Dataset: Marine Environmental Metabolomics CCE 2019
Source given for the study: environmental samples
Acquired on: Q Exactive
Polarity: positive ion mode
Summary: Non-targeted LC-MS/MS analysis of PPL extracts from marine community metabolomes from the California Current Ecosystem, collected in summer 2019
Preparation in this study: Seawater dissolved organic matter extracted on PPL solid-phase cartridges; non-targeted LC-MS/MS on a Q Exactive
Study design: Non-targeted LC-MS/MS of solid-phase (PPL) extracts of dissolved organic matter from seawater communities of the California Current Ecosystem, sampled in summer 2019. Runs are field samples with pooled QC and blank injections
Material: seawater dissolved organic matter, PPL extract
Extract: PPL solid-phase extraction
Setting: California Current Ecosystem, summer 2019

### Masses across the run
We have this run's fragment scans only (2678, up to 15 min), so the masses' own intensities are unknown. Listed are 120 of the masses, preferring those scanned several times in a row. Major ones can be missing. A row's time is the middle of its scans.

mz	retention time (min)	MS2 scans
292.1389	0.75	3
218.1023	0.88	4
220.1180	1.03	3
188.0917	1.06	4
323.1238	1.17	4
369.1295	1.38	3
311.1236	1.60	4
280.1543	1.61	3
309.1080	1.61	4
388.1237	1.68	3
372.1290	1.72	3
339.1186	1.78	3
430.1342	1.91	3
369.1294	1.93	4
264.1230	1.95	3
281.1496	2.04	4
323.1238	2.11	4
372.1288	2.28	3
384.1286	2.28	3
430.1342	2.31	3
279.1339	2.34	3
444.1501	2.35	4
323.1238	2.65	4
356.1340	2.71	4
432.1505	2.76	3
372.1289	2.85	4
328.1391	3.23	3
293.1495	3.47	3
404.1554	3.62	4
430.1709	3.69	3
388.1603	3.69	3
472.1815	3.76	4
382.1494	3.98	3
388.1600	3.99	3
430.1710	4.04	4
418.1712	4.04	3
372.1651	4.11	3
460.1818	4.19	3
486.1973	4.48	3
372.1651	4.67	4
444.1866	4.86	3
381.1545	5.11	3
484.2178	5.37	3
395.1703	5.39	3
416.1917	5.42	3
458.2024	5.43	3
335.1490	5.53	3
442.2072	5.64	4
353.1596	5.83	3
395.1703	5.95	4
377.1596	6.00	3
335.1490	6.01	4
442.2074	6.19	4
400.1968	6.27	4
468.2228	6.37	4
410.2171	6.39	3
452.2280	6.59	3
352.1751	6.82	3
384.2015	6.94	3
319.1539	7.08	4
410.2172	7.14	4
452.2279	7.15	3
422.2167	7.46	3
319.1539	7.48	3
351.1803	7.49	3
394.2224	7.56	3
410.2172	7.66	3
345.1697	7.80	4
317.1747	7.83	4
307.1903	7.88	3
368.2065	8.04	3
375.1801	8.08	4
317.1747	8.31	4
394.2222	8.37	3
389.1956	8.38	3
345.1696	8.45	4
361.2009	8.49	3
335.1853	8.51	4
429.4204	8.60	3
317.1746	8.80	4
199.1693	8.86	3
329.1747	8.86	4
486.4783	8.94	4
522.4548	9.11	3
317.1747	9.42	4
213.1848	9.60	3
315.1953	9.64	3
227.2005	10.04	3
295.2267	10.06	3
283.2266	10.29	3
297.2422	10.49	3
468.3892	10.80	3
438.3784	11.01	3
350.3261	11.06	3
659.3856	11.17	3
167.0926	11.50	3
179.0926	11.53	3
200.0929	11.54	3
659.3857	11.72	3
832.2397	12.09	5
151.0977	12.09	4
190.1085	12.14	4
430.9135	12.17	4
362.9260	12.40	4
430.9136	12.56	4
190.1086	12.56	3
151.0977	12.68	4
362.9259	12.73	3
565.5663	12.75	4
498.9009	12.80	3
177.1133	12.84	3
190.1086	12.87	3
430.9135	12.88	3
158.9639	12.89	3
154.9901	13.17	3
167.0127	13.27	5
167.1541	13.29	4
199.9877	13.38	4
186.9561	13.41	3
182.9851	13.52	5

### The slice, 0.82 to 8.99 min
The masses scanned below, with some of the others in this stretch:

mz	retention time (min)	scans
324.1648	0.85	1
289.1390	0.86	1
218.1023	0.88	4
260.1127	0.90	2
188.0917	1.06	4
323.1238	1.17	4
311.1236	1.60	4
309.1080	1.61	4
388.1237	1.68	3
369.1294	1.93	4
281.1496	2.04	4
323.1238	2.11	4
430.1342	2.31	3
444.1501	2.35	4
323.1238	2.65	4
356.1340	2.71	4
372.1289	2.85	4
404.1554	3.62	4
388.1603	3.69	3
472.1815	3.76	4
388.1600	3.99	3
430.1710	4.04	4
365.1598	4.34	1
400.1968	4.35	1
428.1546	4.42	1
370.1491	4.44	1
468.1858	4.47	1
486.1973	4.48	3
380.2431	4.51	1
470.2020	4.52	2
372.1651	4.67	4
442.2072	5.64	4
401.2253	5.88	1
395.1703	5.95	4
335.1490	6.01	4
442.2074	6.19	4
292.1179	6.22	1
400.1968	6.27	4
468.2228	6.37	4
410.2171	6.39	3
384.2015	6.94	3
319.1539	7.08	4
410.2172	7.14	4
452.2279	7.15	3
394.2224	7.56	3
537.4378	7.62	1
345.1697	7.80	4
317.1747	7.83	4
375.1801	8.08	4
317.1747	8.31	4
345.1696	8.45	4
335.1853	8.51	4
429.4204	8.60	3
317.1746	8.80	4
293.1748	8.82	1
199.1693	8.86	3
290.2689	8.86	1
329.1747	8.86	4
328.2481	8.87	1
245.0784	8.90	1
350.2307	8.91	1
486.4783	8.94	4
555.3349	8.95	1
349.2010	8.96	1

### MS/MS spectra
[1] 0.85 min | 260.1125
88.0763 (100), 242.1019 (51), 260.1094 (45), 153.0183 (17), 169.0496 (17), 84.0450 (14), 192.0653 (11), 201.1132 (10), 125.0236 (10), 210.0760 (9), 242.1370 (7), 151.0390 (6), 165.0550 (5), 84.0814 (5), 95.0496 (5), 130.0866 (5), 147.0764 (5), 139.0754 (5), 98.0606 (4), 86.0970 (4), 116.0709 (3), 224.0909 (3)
Ion formula probably C11H18NO6+. (p = 0.75).
Assigned peaks:
210.0760 = C10H12NO4+
201.1132 = C10H17O4+
192.0653 = C10H10NO3+
169.0496 = C8H9O4+
165.0550 = C9H9O3+
151.0390 = C8H7O3+
139.0754 = C8H11O2+
130.0866 = C6H12NO2+
125.0236 = C6H5O3+
98.0606 = C5H8NO+
95.0496 = C6H7O+
88.0763 = C4H10NO+
84.0814 = C5H10N+
84.0450 = C4H6NO+

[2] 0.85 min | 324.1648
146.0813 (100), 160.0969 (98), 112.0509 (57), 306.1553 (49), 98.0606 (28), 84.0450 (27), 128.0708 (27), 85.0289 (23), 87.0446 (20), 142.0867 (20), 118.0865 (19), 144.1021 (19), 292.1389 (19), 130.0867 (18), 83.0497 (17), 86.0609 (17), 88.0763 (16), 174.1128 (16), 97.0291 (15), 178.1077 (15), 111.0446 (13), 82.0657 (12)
Losses from the precursor: H2O to 306.1553, CH4O to 292.1389, C6H10O4 to 178.1077, C6H12O6 to 144.1021. Low-mass fragments fit 174.1128 C8H16NO3+, 160.0969 C7H14NO3+, 146.0813 C6H12NO3+, 144.1021 C7H14NO2+, 142.0867 C7H12NO2+, 130.0867 C6H12NO2+, 128.0708 C6H10NO2+, 118.0865 C5H12NO2+, 112.0509 C4H6N3O+, 111.0446 C6H7O2+, 98.0606 C5H8NO+, 97.0291 C5H5O2+, 88.0763 C4H10NO+, 87.0446 C4H7O2+, 86.0609 C4H8NO+, 85.0289 C4H5O2+, 84.0450 C4H6NO+, 83.0497 C5H7O+, 82.0657 C5H8N+. Possible markers: 84.0450 (glutamate or glutamine fragment).

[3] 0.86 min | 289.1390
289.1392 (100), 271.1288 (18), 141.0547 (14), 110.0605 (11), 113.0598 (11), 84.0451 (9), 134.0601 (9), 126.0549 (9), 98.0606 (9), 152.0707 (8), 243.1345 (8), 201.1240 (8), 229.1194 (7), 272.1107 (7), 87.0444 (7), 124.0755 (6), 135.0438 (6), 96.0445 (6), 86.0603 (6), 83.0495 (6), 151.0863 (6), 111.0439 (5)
Ion formula C12H21N2O6+; adduct and structure open. (p = 0.94).
Assigned peaks:
289.1392 = C12H21N2O6+ (precursor)
243.1345 = C11H19N2O4+
229.1194 = C10H17N2O4+
201.1240 = C9H17N2O3+
152.0707 = C8H10NO2+
151.0863 = C8H11N2O+
141.0547 = C7H9O3+
135.0438 = C8H7O2+
134.0601 = C8H8NO+
126.0549 = C6H8NO2+
124.0755 = C7H10NO+
113.0598 = C6H9O2+
111.0439 = C6H7O2+
110.0605 = C6H8NO+
98.0606 = C5H8NO+
96.0445 = C5H6NO+
87.0444 = C4H7O2+
86.0603 = C4H8NO+
84.0451 = C4H6NO+
83.0495 = C5H7O+

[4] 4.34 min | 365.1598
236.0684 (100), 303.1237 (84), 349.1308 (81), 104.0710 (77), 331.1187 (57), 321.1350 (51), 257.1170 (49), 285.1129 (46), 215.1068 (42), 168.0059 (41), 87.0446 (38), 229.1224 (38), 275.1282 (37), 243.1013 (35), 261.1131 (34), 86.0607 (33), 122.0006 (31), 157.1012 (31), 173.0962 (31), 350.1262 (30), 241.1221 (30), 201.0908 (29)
Ion C19H25O7+, likely [M+H]+ of C19H24O7; structure open. (p = 0.83).
Assigned peaks:
331.1187 = C18H19O6+
321.1350 = C17H21O6+
303.1237 = C17H19O5+
285.1129 = C17H17O4+
275.1282 = C16H19O4+
261.1131 = C15H17O4+
236.0684 = C12H12O5+•
229.1224 = C15H17O2+
215.1068 = C14H15O2+
201.0908 = C13H13O2+
173.0962 = C12H13O+
168.0059 = C7H4O5+•
87.0446 = C4H7O2+

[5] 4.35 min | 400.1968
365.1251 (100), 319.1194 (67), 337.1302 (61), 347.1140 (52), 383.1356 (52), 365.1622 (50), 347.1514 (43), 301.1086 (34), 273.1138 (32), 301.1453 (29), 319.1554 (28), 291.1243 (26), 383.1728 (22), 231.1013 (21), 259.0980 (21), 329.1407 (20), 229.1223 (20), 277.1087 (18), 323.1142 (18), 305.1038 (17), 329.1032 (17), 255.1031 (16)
Ion C19H30NO8+, likely [M+NH4]+ of C19H26O8; structure open. (p = 0.95).
Assigned peaks:
337.1302 = C17H21O7+
323.1142 = C16H19O7+
319.1554 = C18H23O5+
319.1194 = C17H19O6+
305.1038 = C16H17O6+
301.1453 = C18H21O4+
301.1086 = C17H17O5+
291.1243 = C16H19O5+
273.1138 = C16H17O4+
255.1031 = C16H15O3+

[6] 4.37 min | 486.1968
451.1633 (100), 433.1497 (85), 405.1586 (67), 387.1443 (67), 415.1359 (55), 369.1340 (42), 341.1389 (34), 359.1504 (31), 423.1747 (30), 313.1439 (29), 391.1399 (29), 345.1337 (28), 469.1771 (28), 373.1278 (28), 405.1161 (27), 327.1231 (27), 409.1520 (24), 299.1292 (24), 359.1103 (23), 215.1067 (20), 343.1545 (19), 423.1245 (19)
Ion formula C22H32NO11+; adduct and structure open. (p = 1.00).
Assigned peaks:
433.1497 = C22H25O9+
423.1747 = C17H29NO11+•
409.1520 = C20H25O9+
391.1399 = C20H23O8+
387.1443 = C21H23O7+
369.1340 = C21H21O6+
359.1504 = C20H23O6+
345.1337 = C19H21O6+
343.1545 = C20H23O5+
341.1389 = C20H21O5+
327.1231 = C19H19O5+
313.1439 = C19H21O4+
215.1067 = C14H15O2+

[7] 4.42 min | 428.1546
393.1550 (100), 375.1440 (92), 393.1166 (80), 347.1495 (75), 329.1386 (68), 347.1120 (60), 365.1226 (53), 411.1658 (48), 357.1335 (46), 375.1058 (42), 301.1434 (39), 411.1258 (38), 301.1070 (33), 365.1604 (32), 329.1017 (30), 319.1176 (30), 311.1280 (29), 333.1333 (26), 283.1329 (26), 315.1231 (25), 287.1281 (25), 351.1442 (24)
Ion C19H26NO10+, likely [M+NH4]+ of C19H22O10; structure open.

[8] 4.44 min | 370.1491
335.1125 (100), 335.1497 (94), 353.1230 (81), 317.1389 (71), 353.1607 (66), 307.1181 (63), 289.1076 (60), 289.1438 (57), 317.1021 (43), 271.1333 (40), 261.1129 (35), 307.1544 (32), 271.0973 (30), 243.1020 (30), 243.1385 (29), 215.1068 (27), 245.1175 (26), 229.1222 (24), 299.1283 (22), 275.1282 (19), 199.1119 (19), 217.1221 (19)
Ion C17H24NO8+, likely [M+NH4]+ of C17H20O8; structure open. (p = 0.88).
Assigned peaks:
353.1230 = C17H21O8+
335.1125 = C17H19O7+
317.1021 = C17H17O6+
307.1181 = C16H19O6+
289.1076 = C16H17O5+
275.1282 = C16H19O4+
271.0973 = C16H15O4+
261.1129 = C15H17O4+
245.1175 = C15H17O3+
243.1385 = C16H19O2+
243.1020 = C15H15O3+
229.1222 = C15H17O2+
217.1221 = C14H17O2+
215.1068 = C14H15O2+
199.1119 = C14H15O+

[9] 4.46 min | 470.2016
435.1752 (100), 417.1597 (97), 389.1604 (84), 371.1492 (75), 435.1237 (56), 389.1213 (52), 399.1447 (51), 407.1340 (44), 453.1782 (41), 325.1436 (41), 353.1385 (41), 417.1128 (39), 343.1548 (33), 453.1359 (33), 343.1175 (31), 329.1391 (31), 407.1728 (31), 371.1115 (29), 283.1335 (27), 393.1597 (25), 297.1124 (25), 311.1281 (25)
Ion C22H32NO10+, likely [M+NH4]+ of C22H28O10; structure open. (p = 0.94).
Assigned peaks:
453.1782 = C22H29O10+
407.1728 = C21H27O8+
407.1340 = C20H23O9+
399.1447 = C22H23O7+
389.1604 = C21H25O7+
371.1492 = C21H23O6+
353.1385 = C21H21O5+
343.1548 = C20H23O5+
343.1175 = C19H19O6+
329.1391 = C19H21O5+
325.1436 = C20H21O4+
311.1281 = C19H19O4+

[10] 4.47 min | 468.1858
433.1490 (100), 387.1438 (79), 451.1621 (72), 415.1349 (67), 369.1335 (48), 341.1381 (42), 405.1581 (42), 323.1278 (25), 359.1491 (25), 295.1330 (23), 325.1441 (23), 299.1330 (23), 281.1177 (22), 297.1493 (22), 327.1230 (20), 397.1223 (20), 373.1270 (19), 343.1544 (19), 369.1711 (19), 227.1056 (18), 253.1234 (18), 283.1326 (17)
Ion C22H30NO10+, likely [M+NH4]+ of C22H26O10; structure open. (p = 0.89).
Assigned peaks:
451.1621 = C22H27O10+
387.1438 = C21H23O7+
369.1335 = C21H21O6+
359.1491 = C20H23O6+
343.1544 = C20H23O5+
327.1230 = C19H19O5+
325.1441 = C20H21O4+
323.1278 = C20H19O4+
297.1493 = C19H21O3+
295.1330 = C19H19O3+
253.1234 = C17H17O2+

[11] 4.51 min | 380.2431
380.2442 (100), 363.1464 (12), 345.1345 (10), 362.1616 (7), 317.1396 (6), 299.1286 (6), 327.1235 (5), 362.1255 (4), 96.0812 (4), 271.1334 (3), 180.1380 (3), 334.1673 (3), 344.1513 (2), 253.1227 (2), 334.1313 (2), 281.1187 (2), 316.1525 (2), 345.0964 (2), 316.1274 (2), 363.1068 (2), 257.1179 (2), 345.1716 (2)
Ion formula probably C21H34NO5+. This spectrum alone may not be enough to confirm it.

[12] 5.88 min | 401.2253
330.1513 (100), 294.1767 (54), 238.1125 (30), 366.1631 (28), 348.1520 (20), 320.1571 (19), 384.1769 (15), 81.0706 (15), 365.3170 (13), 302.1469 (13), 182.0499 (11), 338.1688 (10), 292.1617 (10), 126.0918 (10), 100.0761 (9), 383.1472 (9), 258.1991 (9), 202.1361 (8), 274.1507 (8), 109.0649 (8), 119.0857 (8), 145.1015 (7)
Low-mass fragments fit 126.0918 C7H12NO+, 119.0857 C9H11+, 109.0649 C7H9O+, 100.0761 C5H10NO+, 81.0706 C6H9+.

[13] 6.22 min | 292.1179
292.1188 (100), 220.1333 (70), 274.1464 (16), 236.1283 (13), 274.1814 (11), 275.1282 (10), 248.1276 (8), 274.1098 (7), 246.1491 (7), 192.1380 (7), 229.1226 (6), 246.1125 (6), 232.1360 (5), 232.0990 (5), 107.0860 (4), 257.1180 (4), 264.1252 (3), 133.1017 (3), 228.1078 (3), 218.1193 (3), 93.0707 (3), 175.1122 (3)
Candidate ion formulas, none certain: C15H18NO5+, score 0.87. If right, neutral C15H17NO5, [M+H]+. Under C15H18NO5+: assigned product ions: 246.1125 C14H16NO3+, 236.1283 C13H18NO3+, 220.1333 C13H18NO2+, 192.1380 C12H18NO+, 175.1122 C12H15O+, 107.0860 C8H11+, 93.0707 C7H9+.

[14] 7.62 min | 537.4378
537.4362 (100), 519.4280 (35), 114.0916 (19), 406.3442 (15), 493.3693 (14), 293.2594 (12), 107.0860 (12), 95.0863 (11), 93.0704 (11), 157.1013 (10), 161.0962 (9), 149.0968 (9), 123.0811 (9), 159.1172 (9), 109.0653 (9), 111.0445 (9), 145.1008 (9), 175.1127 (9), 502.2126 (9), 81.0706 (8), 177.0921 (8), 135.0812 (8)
Candidate ion formulas, none certain: C30H57N4O4+, score 0.25. Losses from the precursor: H2O to 519.4280. Low-mass fragments fit 161.0962 C11H13O+, 159.1172 C12H15+, 149.0968 C10H13O+, 135.0812 C9H11O+, 123.0811 C8H11O+, 114.0916 C6H12NO+, 111.0445 C6H7O2+, 109.0653 C7H9O+, 107.0860 C8H11+, 95.0863 C7H11+, 93.0704 C7H9+, 81.0706 C6H9+.

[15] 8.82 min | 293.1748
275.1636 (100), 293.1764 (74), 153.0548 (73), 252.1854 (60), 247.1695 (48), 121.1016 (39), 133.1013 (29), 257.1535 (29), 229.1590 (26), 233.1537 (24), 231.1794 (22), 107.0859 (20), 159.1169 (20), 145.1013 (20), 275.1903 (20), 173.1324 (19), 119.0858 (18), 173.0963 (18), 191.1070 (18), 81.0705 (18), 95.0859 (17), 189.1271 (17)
Ion formula C17H25O4+; adduct and structure open. (p = 1.00).
Assigned peaks:
293.1764 = C17H25O4+ (precursor)
257.1535 = C17H21O2+
247.1695 = C16H23O2+
233.1537 = C15H21O2+
229.1590 = C16H21O+
191.1070 = C12H15O2+
189.1271 = C13H17O+
173.1324 = C13H17+
173.0963 = C12H13O+
159.1169 = C12H15+
153.0548 = C8H9O3+
121.1016 = C9H13+
119.0858 = C9H11+
107.0859 = C8H11+
95.0859 = C7H11+
81.0705 = C6H9+

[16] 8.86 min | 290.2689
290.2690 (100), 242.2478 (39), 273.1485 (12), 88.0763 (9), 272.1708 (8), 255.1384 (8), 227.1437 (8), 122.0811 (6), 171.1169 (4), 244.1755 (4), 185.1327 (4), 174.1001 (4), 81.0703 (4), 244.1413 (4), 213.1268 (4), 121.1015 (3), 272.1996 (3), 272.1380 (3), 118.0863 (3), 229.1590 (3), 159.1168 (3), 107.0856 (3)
Ion formula probably C16H36NO3+. (p = 0.88).
Assigned peaks:
290.2690 = C16H36NO3+ (precursor)
242.2478 = C15H32NO+
122.0811 = C4H12NO3+
121.1015 = C9H13+
118.0863 = C5H12NO2+
107.0856 = C8H11+
88.0763 = C4H10NO+
81.0703 = C6H9+
Chance of each structure for C16H36NO3 [M]+:
dodecyl-hydroxy-bis(2-hydroxyethyl)azanium, CCCCCCCCCCCC[N+](O)(CCO)CCO (0.19)
CCCCCCCCCCCC[N+](CO)(CO)CCO (in silico) (0.03)
something else (0.78)

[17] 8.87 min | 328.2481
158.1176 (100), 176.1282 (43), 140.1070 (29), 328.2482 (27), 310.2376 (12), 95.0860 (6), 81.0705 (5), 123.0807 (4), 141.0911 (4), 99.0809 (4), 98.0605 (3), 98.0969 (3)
C18H33NO4, [M+H]+: CC(C)CC1NC(=O)CCCCCCCC(C)OC(=O)CC1O or an isomer (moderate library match).
Assigned peaks:
328.2482 = C18H34NO4+ (precursor)
310.2376 = C18H32NO3+
176.1282 = C8H18NO3+
158.1176 = C8H16NO2+
140.1070 = C8H14NO+
123.0807 = C8H11O+

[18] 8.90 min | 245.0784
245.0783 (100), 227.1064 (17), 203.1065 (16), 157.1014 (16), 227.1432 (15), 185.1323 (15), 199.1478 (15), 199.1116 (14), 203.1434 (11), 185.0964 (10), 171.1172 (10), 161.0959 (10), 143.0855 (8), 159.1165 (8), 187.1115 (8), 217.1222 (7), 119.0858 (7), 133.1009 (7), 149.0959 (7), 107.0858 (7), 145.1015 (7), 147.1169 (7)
Ion formula probably C12H14NaO4+.

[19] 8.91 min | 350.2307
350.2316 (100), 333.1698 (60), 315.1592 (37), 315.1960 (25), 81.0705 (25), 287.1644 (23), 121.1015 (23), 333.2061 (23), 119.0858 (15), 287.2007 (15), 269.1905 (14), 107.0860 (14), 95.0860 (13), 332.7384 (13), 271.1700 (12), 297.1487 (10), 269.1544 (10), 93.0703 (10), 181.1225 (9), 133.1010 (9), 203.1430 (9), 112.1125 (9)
Comes out with scan 17, and together they fit one molecule, C18H33NO4, as [M+H]+ there and [M+Na]+ here. That would make the ion C18H33NNaO4+.

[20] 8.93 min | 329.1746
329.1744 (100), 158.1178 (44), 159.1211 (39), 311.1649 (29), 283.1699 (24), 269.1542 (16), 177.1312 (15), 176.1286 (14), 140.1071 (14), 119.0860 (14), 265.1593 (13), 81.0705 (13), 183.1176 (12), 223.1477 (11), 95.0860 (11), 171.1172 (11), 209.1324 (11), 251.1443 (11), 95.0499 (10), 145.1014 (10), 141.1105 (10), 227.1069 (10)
Ion formula C20H25O4+; adduct and structure open. A better scan would help confirm this. (p = 0.97).
Assigned peaks:
329.1744 = C20H25O4+ (precursor)
311.1649 = C20H23O3+
283.1699 = C19H23O2+
269.1542 = C18H21O2+
265.1593 = C19H21O+
251.1443 = C18H19O+
227.1069 = C15H15O2+
209.1324 = C16H17+
183.1176 = C14H15+
171.1172 = C13H15+
119.0860 = C9H11+
95.0860 = C7H11+
95.0499 = C6H7O+
81.0705 = C6H9+

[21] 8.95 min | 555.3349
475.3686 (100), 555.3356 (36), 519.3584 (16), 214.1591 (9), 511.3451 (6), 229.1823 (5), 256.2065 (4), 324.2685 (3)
Candidate ion formulas, none certain: C33H48ClN2O3+, score 0.11.

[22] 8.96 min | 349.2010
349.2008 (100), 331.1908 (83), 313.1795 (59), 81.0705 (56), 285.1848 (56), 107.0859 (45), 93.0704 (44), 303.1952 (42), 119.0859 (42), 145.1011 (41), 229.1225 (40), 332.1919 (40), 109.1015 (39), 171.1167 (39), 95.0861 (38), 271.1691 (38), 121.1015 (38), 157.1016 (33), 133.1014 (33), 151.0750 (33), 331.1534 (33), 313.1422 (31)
Ion C20H29O5+, likely [M+H]+ of C20H28O5; structure open. (p = 0.84).
Assigned peaks:
349.2008 = C20H29O5+ (precursor)
331.1908 = C20H27O4+
285.1848 = C19H25O2+
229.1225 = C15H17O2+
171.1167 = C13H15+
151.0750 = C9H11O2+
121.1015 = C9H13+
119.0859 = C9H11+
109.1015 = C8H13+
107.0859 = C8H11+
95.0861 = C7H11+
93.0704 = C7H9+
81.0705 = C6H9+

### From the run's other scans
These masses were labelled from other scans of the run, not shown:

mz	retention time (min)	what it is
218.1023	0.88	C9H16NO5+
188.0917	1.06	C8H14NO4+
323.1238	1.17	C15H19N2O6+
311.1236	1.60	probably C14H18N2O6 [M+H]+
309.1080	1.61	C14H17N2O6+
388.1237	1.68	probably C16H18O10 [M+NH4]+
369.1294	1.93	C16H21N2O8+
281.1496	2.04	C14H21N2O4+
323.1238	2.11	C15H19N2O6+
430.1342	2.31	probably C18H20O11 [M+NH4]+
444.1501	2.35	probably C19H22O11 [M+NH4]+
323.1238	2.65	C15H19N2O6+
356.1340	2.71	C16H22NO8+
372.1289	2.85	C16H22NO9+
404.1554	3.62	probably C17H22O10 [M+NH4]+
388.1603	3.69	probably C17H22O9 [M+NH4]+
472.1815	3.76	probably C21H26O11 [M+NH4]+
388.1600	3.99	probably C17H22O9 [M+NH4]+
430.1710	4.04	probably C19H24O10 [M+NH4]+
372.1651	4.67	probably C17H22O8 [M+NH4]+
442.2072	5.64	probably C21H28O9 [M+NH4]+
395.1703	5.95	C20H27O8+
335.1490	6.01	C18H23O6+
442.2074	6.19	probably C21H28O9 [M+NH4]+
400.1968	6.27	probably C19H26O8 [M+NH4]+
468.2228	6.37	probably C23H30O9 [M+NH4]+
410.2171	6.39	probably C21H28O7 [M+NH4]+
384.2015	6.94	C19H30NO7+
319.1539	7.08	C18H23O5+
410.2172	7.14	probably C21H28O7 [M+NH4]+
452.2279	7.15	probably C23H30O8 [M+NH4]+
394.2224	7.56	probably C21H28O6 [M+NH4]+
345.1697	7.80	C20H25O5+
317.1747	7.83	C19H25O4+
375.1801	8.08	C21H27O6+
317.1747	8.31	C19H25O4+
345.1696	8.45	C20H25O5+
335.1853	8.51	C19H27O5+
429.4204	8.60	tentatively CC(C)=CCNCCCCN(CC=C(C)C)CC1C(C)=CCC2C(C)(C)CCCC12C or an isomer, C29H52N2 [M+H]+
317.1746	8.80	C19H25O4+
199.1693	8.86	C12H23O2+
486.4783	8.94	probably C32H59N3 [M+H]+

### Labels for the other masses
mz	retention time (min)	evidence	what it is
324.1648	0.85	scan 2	unassigned
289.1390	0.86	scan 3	C12H21N2O6+
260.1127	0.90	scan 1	tentatively C11H18NO6+
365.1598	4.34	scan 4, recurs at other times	probably C19H24O7 [M+H]+ (perhaps background, or a peak's tail)
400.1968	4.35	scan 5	probably C19H26O8 [M+NH4]+
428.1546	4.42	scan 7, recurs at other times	probably C19H22O10 [M+NH4]+ (perhaps background, or a peak's tail)
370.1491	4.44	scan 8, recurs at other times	probably C17H20O8 [M+NH4]+ (perhaps background, or a peak's tail)
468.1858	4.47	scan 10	probably C22H26O10 [M+NH4]+
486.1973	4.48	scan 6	C22H32NO11+
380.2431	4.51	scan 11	tentatively C21H34NO5+
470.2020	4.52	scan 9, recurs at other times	probably C22H28O10 [M+NH4]+ (perhaps background, or a peak's tail)
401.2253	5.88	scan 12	unassigned
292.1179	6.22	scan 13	unassigned
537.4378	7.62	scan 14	unassigned
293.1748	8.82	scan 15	C17H25O4+
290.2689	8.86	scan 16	tentatively C16H36NO3+
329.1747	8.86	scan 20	probably C20H25O4+
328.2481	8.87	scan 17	tentatively CC(C)CC1NC(=O)CCCCCCCC(C)OC(=O)CC1O or an isomer, C18H33NO4 [M+H]+
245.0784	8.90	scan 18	tentatively C12H14NaO4+
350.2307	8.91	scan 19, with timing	probably [M+Na]+ of the molecule that gives 328.2481 (tentatively CC(C)CC1NC(=O)CCCCCCCC(C)OC(=O)CC1O or an isomer)
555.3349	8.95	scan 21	unassigned
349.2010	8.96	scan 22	probably C20H28O5 [M+H]+

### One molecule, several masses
- At 8.87 min, 2 masses probably come from one molecule, tentatively CC(C)CC1NC(=O)CCCCCCCC(C)OC(=O)CC1O or an isomer (C18H33NO4): 328.2481 [M+H]+ and 350.2307 [M+Na]+.